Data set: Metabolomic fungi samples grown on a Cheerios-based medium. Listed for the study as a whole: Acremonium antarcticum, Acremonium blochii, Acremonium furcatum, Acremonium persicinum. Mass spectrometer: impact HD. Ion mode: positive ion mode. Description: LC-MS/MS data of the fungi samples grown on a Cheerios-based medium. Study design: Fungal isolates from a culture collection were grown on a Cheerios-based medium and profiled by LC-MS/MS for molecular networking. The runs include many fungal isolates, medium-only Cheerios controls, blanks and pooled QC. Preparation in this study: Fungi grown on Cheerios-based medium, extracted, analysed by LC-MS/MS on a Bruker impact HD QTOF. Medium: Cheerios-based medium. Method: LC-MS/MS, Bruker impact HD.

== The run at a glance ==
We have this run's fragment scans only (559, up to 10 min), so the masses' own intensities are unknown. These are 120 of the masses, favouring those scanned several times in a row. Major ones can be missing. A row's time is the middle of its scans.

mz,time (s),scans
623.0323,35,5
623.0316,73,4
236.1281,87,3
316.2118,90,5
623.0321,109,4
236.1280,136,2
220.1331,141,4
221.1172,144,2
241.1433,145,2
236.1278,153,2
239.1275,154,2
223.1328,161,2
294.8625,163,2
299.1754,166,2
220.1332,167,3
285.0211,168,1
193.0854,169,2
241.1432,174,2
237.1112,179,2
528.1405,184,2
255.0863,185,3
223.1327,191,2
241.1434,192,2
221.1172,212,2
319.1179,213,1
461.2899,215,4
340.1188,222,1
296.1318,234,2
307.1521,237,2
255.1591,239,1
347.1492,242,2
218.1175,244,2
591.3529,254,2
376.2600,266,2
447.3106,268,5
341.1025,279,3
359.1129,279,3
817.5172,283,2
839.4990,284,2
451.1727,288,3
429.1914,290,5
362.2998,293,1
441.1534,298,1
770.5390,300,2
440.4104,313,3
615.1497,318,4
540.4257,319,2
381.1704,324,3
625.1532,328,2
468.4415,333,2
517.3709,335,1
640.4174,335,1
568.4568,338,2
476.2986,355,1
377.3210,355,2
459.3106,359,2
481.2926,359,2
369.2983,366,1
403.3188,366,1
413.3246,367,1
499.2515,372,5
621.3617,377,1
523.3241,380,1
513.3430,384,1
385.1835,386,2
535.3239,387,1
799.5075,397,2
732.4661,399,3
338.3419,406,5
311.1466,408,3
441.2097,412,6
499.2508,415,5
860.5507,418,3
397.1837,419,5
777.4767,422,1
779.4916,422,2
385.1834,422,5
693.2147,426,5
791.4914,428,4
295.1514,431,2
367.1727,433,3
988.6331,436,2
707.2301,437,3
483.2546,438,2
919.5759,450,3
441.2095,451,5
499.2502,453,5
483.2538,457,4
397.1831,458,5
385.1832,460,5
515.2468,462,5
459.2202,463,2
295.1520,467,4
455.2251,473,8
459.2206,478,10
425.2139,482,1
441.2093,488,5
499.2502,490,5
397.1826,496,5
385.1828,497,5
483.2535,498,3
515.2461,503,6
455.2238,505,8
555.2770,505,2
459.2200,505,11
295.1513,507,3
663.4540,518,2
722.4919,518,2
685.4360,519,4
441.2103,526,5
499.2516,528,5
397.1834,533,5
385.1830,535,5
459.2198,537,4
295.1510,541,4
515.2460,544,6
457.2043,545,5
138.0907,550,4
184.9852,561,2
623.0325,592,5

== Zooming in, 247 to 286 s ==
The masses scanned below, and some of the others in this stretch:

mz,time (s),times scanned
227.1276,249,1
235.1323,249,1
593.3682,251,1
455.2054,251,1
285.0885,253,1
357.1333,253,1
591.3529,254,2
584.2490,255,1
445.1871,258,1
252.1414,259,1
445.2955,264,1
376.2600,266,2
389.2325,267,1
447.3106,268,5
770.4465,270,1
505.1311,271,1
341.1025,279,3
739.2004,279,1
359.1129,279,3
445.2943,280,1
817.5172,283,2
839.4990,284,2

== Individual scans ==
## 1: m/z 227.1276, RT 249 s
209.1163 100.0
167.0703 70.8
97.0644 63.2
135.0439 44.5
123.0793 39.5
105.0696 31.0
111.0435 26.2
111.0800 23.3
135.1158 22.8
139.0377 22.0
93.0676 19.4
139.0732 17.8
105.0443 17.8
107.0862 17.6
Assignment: Likely formula C12H18O4 ([M+H]+, ion C12H19O4+).
Annotated peaks: 97.0644 C6H9O+; 105.0696 C8H9+; 107.0862 C8H11+; 111.0435 C6H7O2+; 111.0800 C7H11O+; 135.1158 C10H15+ loss of C2H4O4; 139.0377 C7H7O3+ loss of C5H12O; 167.0703 C9H11O3+ loss of C3H8O; 209.1163 C12H17O3+ loss of H2O

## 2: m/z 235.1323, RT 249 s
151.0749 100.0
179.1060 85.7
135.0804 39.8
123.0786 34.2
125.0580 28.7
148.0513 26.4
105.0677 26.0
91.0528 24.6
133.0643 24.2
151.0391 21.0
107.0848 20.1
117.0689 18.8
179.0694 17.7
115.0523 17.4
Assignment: Composition C14H19O3+; not identified further.
Annotated peaks: 91.0528 C7H7+; 107.0848 C8H11+; 117.0689 C9H9+; 133.0643 C9H9O+; 135.0804 C9H11O+; 151.0391 C8H7O3+ loss of C6H12; 151.0749 C9H11O2+ loss of C5H8O; 179.0694 C10H11O3+ loss of C4H8; 179.1060 C11H15O2+ loss of C3H4O

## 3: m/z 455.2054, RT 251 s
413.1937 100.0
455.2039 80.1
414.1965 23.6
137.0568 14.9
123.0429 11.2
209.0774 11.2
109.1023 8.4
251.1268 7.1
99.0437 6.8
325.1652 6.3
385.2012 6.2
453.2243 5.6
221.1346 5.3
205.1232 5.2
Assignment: Ion formula probably C24H32NaO7+. This ion alone may not settle the call.
Annotated peaks: 99.0437 C5H7O2+; 109.1023 C8H13+; 205.1232 C13H17O2+; 325.1652 C17H25O6+; 385.2012 C23H29O5+ loss of CH3NaO2; 413.1937 C22H30NaO6+ loss of C2H2O; 455.2039 C24H32NaO7+ precursor

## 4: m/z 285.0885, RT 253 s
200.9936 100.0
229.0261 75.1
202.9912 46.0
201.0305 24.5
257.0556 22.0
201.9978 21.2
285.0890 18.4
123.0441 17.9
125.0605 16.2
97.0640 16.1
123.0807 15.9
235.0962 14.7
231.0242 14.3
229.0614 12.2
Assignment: Precursor loses C2H4 to 257.0556, C4H8 to 229.0261. Low-mass fragments fit 125.0605 C7H9O2+. No confident formula. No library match.

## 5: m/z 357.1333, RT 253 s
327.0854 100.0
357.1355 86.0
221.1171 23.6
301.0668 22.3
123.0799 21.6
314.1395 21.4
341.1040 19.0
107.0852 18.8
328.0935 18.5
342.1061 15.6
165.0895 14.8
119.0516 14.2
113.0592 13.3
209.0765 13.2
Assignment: Ion formula probably C20H21O6+.
Annotated peaks: 107.0852 C8H11+; 113.0592 C6H9O2+; 165.0895 C10H13O2+; 221.1171 C13H17O3+; 327.0854 C18H15O6+ loss of C2H6; 341.1040 C19H17O6+ loss of CH4; 357.1355 C20H21O6+ precursor

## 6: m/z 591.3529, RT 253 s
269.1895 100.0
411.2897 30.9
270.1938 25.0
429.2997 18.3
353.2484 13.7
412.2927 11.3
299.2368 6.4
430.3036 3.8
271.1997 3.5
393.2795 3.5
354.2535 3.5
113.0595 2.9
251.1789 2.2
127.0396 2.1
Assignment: Likely formula C33H50O9 ([M+H]+, ion C33H51O9+). Class: Steroids and steroid derivatives.
Annotated peaks: 269.1895 C19H25O+; 299.2368 C21H31O+; 353.2484 C24H33O2+; 411.2897 C27H39O3+; 429.2997 C27H41O4+

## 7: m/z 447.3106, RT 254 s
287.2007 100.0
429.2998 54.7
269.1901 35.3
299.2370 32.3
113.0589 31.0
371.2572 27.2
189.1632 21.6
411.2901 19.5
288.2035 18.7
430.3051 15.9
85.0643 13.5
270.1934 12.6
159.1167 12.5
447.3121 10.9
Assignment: Likely formula C27H42O5 ([M+H]+, ion C27H43O5+). Class: Steroids and steroid derivatives.
Annotated peaks: 85.0643 C5H9O+; 113.0589 C6H9O2+; 159.1167 C12H15+; 189.1632 C14H21+; 269.1901 C19H25O+; 287.2007 C19H27O2+; 299.2370 C21H31O+; 371.2572 C24H35O3+ loss of C3H8O2; 411.2901 C27H39O3+ loss of 2 H2O; 429.2998 C27H41O4+ loss of H2O; 447.3121 C27H43O5+ precursor

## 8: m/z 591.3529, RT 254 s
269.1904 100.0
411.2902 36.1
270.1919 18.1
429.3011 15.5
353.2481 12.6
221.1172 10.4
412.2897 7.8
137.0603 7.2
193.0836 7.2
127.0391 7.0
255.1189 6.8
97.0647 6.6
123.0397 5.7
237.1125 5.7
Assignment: Likely formula C33H50O9 ([M+H]+, ion C33H51O9+). Class: Steroids and steroid derivatives.
Annotated peaks: 97.0647 C6H9O+; 127.0391 C6H7O3+; 221.1172 C13H17O3+; 269.1904 C19H25O+; 353.2481 C24H33O2+; 411.2902 C27H39O3+; 429.3011 C27H41O4+

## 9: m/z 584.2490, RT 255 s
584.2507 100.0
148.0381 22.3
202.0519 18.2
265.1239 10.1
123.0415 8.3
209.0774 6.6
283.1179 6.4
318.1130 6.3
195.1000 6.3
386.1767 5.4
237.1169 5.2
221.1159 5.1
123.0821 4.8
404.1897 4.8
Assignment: Tentatively Pyripyropene A, CC(=O)OCC1(C)C(OC(C)=O)CCC2(C)C1CC(OC(C)=O)C1(C)Oc3cc(-c4cccnc4)oc(=O)c3C(O)C21 (C31H37NO10, [M+H]+). Class: Steroids and steroid derivatives.
Annotated peaks: 148.0381 C8H6NO2+; 195.1000 C11H15O3+; 221.1159 C13H17O3+; 265.1239 C18H17O2+; 283.1179 C14H19O6+; 318.1130 C20H16NO3+; 386.1767 C25H24NO3+; 404.1897 C18H30NO9+; 584.2507 C31H38NO10+ precursor
Chance of each structure for C31H37NO10 [M+H]+: Pyripyropene A, CC(=O)OCC1(C)C(OC(C)=O)CCC2(C)C1CC(OC(C)=O)C1(C)Oc3cc(-c4cccnc4)oc(=O)c3C(O)C21: 0.58; CC(=O)OCC1(C)C(OC(C)=O)CCC2(C)C1CC(OC(C)=O)C1(C)Oc3cc(-c4ccccn4)oc(=O)c3C(O)C21: 0.06; CC(=O)OCC1(C)C(OC(C)=O)CCC2(C)C1CC(OC(C)=O)C1(C)Oc3cc(-c4ccncc4)oc(=O)c3C(O)C21: 0.04; other: 0.32

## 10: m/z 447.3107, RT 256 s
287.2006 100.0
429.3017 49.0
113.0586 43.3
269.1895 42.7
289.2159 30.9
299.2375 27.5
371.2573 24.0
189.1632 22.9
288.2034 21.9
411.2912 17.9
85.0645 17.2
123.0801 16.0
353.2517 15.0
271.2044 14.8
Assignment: Composition C27H43O5+; not identified further. Class: Steroids and steroid derivatives.
Annotated peaks: 85.0645 C5H9O+; 113.0586 C6H9O2+; 189.1632 C14H21+; 269.1895 C19H25O+; 271.2044 C19H27O+; 287.2006 C19H27O2+; 289.2159 C19H29O2+; 299.2375 C21H31O+; 371.2573 C24H35O3+ loss of C3H8O2; 411.2912 C27H39O3+ loss of 2 H2O; 429.3017 C27H41O4+ loss of H2O

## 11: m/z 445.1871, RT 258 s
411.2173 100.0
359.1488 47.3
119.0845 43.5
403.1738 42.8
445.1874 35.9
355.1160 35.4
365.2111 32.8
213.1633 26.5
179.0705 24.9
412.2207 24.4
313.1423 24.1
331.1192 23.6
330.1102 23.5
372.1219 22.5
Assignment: Precursor loses C2H2O to 403.1738, C5H8O4 to 313.1423. No confident formula. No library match.

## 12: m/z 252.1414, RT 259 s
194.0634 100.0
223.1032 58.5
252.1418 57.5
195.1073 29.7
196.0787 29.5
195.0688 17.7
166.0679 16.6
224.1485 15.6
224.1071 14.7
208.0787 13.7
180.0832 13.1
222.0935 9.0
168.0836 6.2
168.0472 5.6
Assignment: Ion formula probably C14H22NOS+.
Annotated peaks: 166.0679 C9H12NS+ loss of C5H10O; 168.0472 C8H10NOS+ loss of C6H12; 168.0836 C9H14NS+ loss of C5H8O; 180.0832 C10H14NS+ loss of C4H8O; 194.0634 C10H12NOS+ loss of C4H10; 196.0787 C10H14NOS+ loss of C4H8; 208.0787 C11H14NOS+ loss of C3H8; 222.0935 C12H16NOS+ loss of C2H6; 252.1418 C14H22NOS+ precursor
Chance of each structure for C14H21NOS [M+H]+: CCC(CC)c1nc2c(s1)C(=O)CC(C)(C)C2: 0.19; other: 0.81

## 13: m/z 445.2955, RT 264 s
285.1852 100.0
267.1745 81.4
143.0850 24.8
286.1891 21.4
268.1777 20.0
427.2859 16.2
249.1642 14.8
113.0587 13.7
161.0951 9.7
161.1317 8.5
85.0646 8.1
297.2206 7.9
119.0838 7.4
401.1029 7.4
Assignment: Likely formula C27H40O5 ([M+H]+, ion C27H41O5+).
Annotated peaks: 85.0646 C5H9O+; 113.0587 C6H9O2+; 143.0850 C11H11+; 161.0951 C11H13O+; 161.1317 C12H17+; 267.1745 C19H23O+; 285.1852 C19H25O2+; 297.2206 C21H29O+; 427.2859 C27H39O4+ loss of H2O

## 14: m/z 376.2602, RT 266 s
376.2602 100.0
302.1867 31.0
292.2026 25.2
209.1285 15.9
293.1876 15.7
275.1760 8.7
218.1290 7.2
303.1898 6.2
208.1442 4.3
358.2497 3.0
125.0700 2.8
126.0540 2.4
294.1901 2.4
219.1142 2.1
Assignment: [M+H]+ of C21H33N3O3, probably CC(C)(C)C(=O)Nc1cc(NC(=O)C(C)(C)C)cc(NC(=O)C(C)(C)C)c1. Class: Benzene and substituted derivatives.
Annotated peaks: 125.0700 C6H9N2O+; 126.0540 C6H8NO2+; 208.1442 C11H18N3O+; 209.1285 C11H17N2O2+; 218.1290 C12H16N3O+; 275.1760 C16H23N2O2+ from *c1cc(NC(=O)C(C)(C)C)cc(NC(=O)C(C)(C)C)c1; 292.2026 C16H26N3O2+ from *Nc1cc(NC(=O)C(C)(C)C)cc(NC(=O)C(C)(C)C)c1; 302.1867 C17H24N3O2+ loss of C4H10O; 358.2497 C21H32N3O2+ loss of H2O; 376.2602 C21H34N3O3+ precursor
Chance of each structure for C21H33N3O3 [M+H]+: CC(C)(C)C(=O)Nc1cc(NC(=O)C(C)(C)C)cc(NC(=O)C(C)(C)C)c1: 0.71; other: 0.29

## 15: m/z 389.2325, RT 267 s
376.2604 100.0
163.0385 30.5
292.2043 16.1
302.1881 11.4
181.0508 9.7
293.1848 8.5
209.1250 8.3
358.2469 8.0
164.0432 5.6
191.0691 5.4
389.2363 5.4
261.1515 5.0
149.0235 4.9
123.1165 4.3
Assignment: Likely formula C23H32O5 ([M+H]+, ion C23H33O5+). Much of the strong signal is not assigned to this ion.

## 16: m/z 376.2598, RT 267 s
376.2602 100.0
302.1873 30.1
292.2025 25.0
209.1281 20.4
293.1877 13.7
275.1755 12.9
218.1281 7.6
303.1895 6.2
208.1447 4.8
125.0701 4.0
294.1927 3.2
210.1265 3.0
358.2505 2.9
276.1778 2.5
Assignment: Tentatively CC(C)(C)C(=O)Nc1cc(NC(=O)C(C)(C)C)cc(NC(=O)C(C)(C)C)c1 (C21H33N3O3, [M+H]+). Class: Benzene and substituted derivatives.
Annotated peaks: 125.0701 C6H9N2O+; 208.1447 C11H18N3O+; 209.1281 C11H17N2O2+; 218.1281 C12H16N3O+; 275.1755 C16H23N2O2+; 292.2025 C16H26N3O2+ loss of C5H8O; 358.2505 C21H32N3O2+ loss of H2O; 376.2602 C21H34N3O3+ precursor
Chance of each structure for C21H33N3O3 [M+H]+: CC(C)(C)C(=O)Nc1cc(NC(=O)C(C)(C)C)cc(NC(=O)C(C)(C)C)c1: 0.70; other: 0.30

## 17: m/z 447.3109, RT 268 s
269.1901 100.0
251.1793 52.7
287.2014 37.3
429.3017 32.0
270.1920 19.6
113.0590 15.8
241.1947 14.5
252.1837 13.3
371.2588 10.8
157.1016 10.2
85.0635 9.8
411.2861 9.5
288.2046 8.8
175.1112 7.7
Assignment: Composition C27H43O5+; not identified further.
Annotated peaks: 85.0635 C5H9O+; 113.0590 C6H9O2+; 157.1016 C12H13+; 175.1112 C12H15O+; 241.1947 C18H25+; 269.1901 C19H25O+; 287.2014 C19H27O2+; 371.2588 C24H35O3+ loss of C3H8O2; 411.2861 C27H39O3+ loss of 2 H2O; 429.3017 C27H41O4+ loss of H2O

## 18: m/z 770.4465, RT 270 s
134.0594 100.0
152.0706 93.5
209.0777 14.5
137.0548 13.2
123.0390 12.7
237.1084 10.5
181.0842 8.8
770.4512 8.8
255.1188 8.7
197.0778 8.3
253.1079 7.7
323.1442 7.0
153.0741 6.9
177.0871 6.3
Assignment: Ion formula probably C43H64NO11+. Class: Prenol lipids.
Annotated peaks: 134.0594 C8H8NO+; 152.0706 C8H10NO2+; 181.0842 C10H13O3+; 253.1079 C13H17O5+; 323.1442 C24H19O+; 770.4512 C43H64NO11+ precursor
Chance of each structure for C43H63NO11 [M+H]+: CNc1ccccc1C(=O)OC1CC2(C)C(O)CC3(C)C4(C)CCC5C(C)(CO)C(OC6OCC(O)C(O)C6O)CCC5(C)C4CC4OC43C2CC1(C)C=O: 0.14; other: 0.86

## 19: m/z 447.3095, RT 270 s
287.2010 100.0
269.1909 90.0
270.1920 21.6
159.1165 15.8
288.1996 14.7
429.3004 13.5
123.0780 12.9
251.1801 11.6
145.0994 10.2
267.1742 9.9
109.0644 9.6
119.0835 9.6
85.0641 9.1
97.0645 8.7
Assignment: Composition C27H43O5+; not identified further.
Annotated peaks: 85.0641 C5H9O+; 97.0645 C6H9O+; 109.0644 C7H9O+; 159.1165 C12H15+; 269.1909 C19H25O+; 287.2010 C19H27O2+; 429.3004 C27H41O4+ loss of H2O

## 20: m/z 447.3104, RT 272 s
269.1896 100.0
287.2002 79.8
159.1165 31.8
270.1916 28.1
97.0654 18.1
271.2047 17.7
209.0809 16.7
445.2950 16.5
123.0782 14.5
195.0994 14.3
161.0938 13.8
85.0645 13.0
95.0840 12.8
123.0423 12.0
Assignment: Likely formula C27H42O5 ([M+H]+, ion C27H43O5+).
Annotated peaks: 85.0645 C5H9O+; 97.0654 C6H9O+; 159.1165 C12H15+; 269.1896 C19H25O+; 271.2047 C19H27O+; 287.2002 C19H27O2+

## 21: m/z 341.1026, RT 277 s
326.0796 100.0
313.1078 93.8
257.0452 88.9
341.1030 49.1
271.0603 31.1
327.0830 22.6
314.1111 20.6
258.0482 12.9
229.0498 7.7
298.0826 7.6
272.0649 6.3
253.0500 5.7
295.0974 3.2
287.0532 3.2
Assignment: Composition C19H17O6+; not identified further.
Annotated peaks: 229.0498 C13H9O4+; 253.0500 C15H9O4+ loss of C4H8O2; 257.0452 C14H9O5+ loss of C5H8O; 271.0603 C15H11O5+ loss of C4H6O; 313.1078 C18H17O5+ loss of CO; 341.1030 C19H17O6+ precursor

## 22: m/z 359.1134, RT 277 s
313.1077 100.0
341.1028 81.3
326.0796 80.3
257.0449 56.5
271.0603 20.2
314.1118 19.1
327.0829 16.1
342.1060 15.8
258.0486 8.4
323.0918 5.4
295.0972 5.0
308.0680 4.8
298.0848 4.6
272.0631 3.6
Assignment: Likely formula C19H18O7 ([M+H]+, ion C19H19O7+).
Annotated peaks: 257.0449 C14H9O5+; 271.0603 C15H11O5+ loss of C4H8O2; 295.0972 C18H15O4+ loss of CH2O2 + H2O; 313.1077 C18H17O5+ loss of CH2O2; 323.0918 C19H15O5+ loss of 2 H2O; 341.1028 C19H17O6+ loss of H2O

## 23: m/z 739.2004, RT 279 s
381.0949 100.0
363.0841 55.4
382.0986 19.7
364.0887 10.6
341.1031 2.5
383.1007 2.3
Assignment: Appears at about the same time as scan 22, and the two masses fit one molecule, C19H18O7, as [M+H]+ there and [2M+Na]+ here. Without that clue: Candidate ion formulas, none certain: C38H36NaO14+, score 0.25. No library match.

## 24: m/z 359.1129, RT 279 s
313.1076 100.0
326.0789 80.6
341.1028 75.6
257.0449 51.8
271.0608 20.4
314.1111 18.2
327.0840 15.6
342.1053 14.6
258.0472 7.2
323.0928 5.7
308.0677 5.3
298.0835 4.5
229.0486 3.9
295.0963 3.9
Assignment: Likely formula C19H18O7 ([M+H]+, ion C19H19O7+).
Annotated peaks: 257.0449 C14H9O5+; 271.0608 C15H11O5+ loss of C4H8O2; 313.1076 C18H17O5+ loss of CH2O2; 323.0928 C19H15O5+ loss of 2 H2O; 341.1028 C19H17O6+ loss of H2O

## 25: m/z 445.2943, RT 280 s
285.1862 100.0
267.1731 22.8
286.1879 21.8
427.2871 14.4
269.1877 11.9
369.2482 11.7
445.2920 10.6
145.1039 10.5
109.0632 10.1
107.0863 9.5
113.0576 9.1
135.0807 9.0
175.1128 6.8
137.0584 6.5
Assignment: Composition C27H41O5+; not identified further. Class: Steroids and steroid derivatives.
Annotated peaks: 107.0863 C8H11+; 135.0807 C9H11O+; 175.1128 C12H15O+; 267.1731 C19H23O+; 269.1877 C19H25O+; 285.1862 C19H25O2+; 445.2920 C27H41O5+ precursor

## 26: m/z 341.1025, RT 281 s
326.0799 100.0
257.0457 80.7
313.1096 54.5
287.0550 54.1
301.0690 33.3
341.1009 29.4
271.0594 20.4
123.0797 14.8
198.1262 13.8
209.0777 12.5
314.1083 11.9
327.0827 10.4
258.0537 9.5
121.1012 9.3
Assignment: Elutes with scan 22, and together they fit one molecule, C19H18O7, as [M+H]+ there and [M+H-H2O]+ here. The ion is then C19H17O6+.
Annotated peaks: 257.0457 C14H9O5+ loss of C5H8O; 271.0594 C15H11O5+ loss of C4H6O; 287.0550 C15H11O6+ loss of C4H6; 301.0690 C16H13O6+ loss of C3H4; 341.1009 C19H17O6+ precursor

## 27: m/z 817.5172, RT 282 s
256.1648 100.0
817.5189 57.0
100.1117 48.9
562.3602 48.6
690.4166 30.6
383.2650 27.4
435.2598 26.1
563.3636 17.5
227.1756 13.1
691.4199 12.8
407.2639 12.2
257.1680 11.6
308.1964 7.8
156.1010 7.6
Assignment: Ion formula probably C41H69N8O9+.
Annotated peaks: 100.1117 C6H14N+; 156.1010 C8H14NO2+; 227.1756 C12H23N2O2+; 256.1648 C12H22N3O3+; 308.1964 C16H26N3O3+; 817.5189 C41H69N8O9+ precursor

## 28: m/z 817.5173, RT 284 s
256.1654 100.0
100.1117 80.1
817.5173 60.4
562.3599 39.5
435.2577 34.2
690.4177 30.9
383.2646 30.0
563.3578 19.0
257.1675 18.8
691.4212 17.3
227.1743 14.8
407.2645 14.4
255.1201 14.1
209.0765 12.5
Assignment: Ion formula probably C41H69N8O9+.
Annotated peaks: 100.1117 C6H14N+; 227.1743 C12H23N2O2+; 256.1654 C12H22N3O3+; 817.5173 C41H69N8O9+ precursor

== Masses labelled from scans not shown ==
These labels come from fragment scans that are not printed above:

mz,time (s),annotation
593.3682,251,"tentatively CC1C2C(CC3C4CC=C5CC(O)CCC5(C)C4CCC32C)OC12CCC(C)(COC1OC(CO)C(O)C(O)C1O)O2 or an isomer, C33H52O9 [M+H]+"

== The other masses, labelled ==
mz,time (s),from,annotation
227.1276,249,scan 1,probably C12H18O4 [M+H]+
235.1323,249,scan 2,C14H19O3+
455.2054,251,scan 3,tentatively C24H32NaO7+
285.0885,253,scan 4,not assigned
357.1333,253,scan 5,tentatively C20H21O6+
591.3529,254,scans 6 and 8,probably C33H50O9 [M+H]+
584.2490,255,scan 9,"tentatively Pyripyropene A, C31H37NO10 [M+H]+"
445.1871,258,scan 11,not assigned
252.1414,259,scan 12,tentatively C14H22NOS+
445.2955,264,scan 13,probably C27H40O5 [M+H]+
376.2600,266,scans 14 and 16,"likely CC(C)(C)C(=O)Nc1cc(NC(=O)C(C)(C)C)cc(NC(=O)C(C)(C)C)c1, C21H33N3O3 [M+H]+, usually a lab contaminant"
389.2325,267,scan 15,probably C23H32O5 [M+H]+ (the spectrum may be mixed)
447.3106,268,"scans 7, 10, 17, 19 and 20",probably C27H42O5 [M+H]+
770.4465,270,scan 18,tentatively C43H64NO11+
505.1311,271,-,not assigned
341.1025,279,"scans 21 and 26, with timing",probably [M+H-H2O]+ of the molecule that gives 359.1129 (C19H18O7)
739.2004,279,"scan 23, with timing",probably [2M+Na]+ of the molecule that gives 359.1129 (C19H18O7)
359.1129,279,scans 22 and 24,probably C19H18O7 [M+H]+
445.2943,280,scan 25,C27H41O5+
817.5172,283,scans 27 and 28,tentatively C41H69N8O9+
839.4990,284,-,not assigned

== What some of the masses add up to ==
- At 279 s, 3 masses probably come from one molecule, C19H18O7: 359.1129 [M+H]+, 341.1025 [M+H-H2O]+ and 739.2004 [2M+Na]+.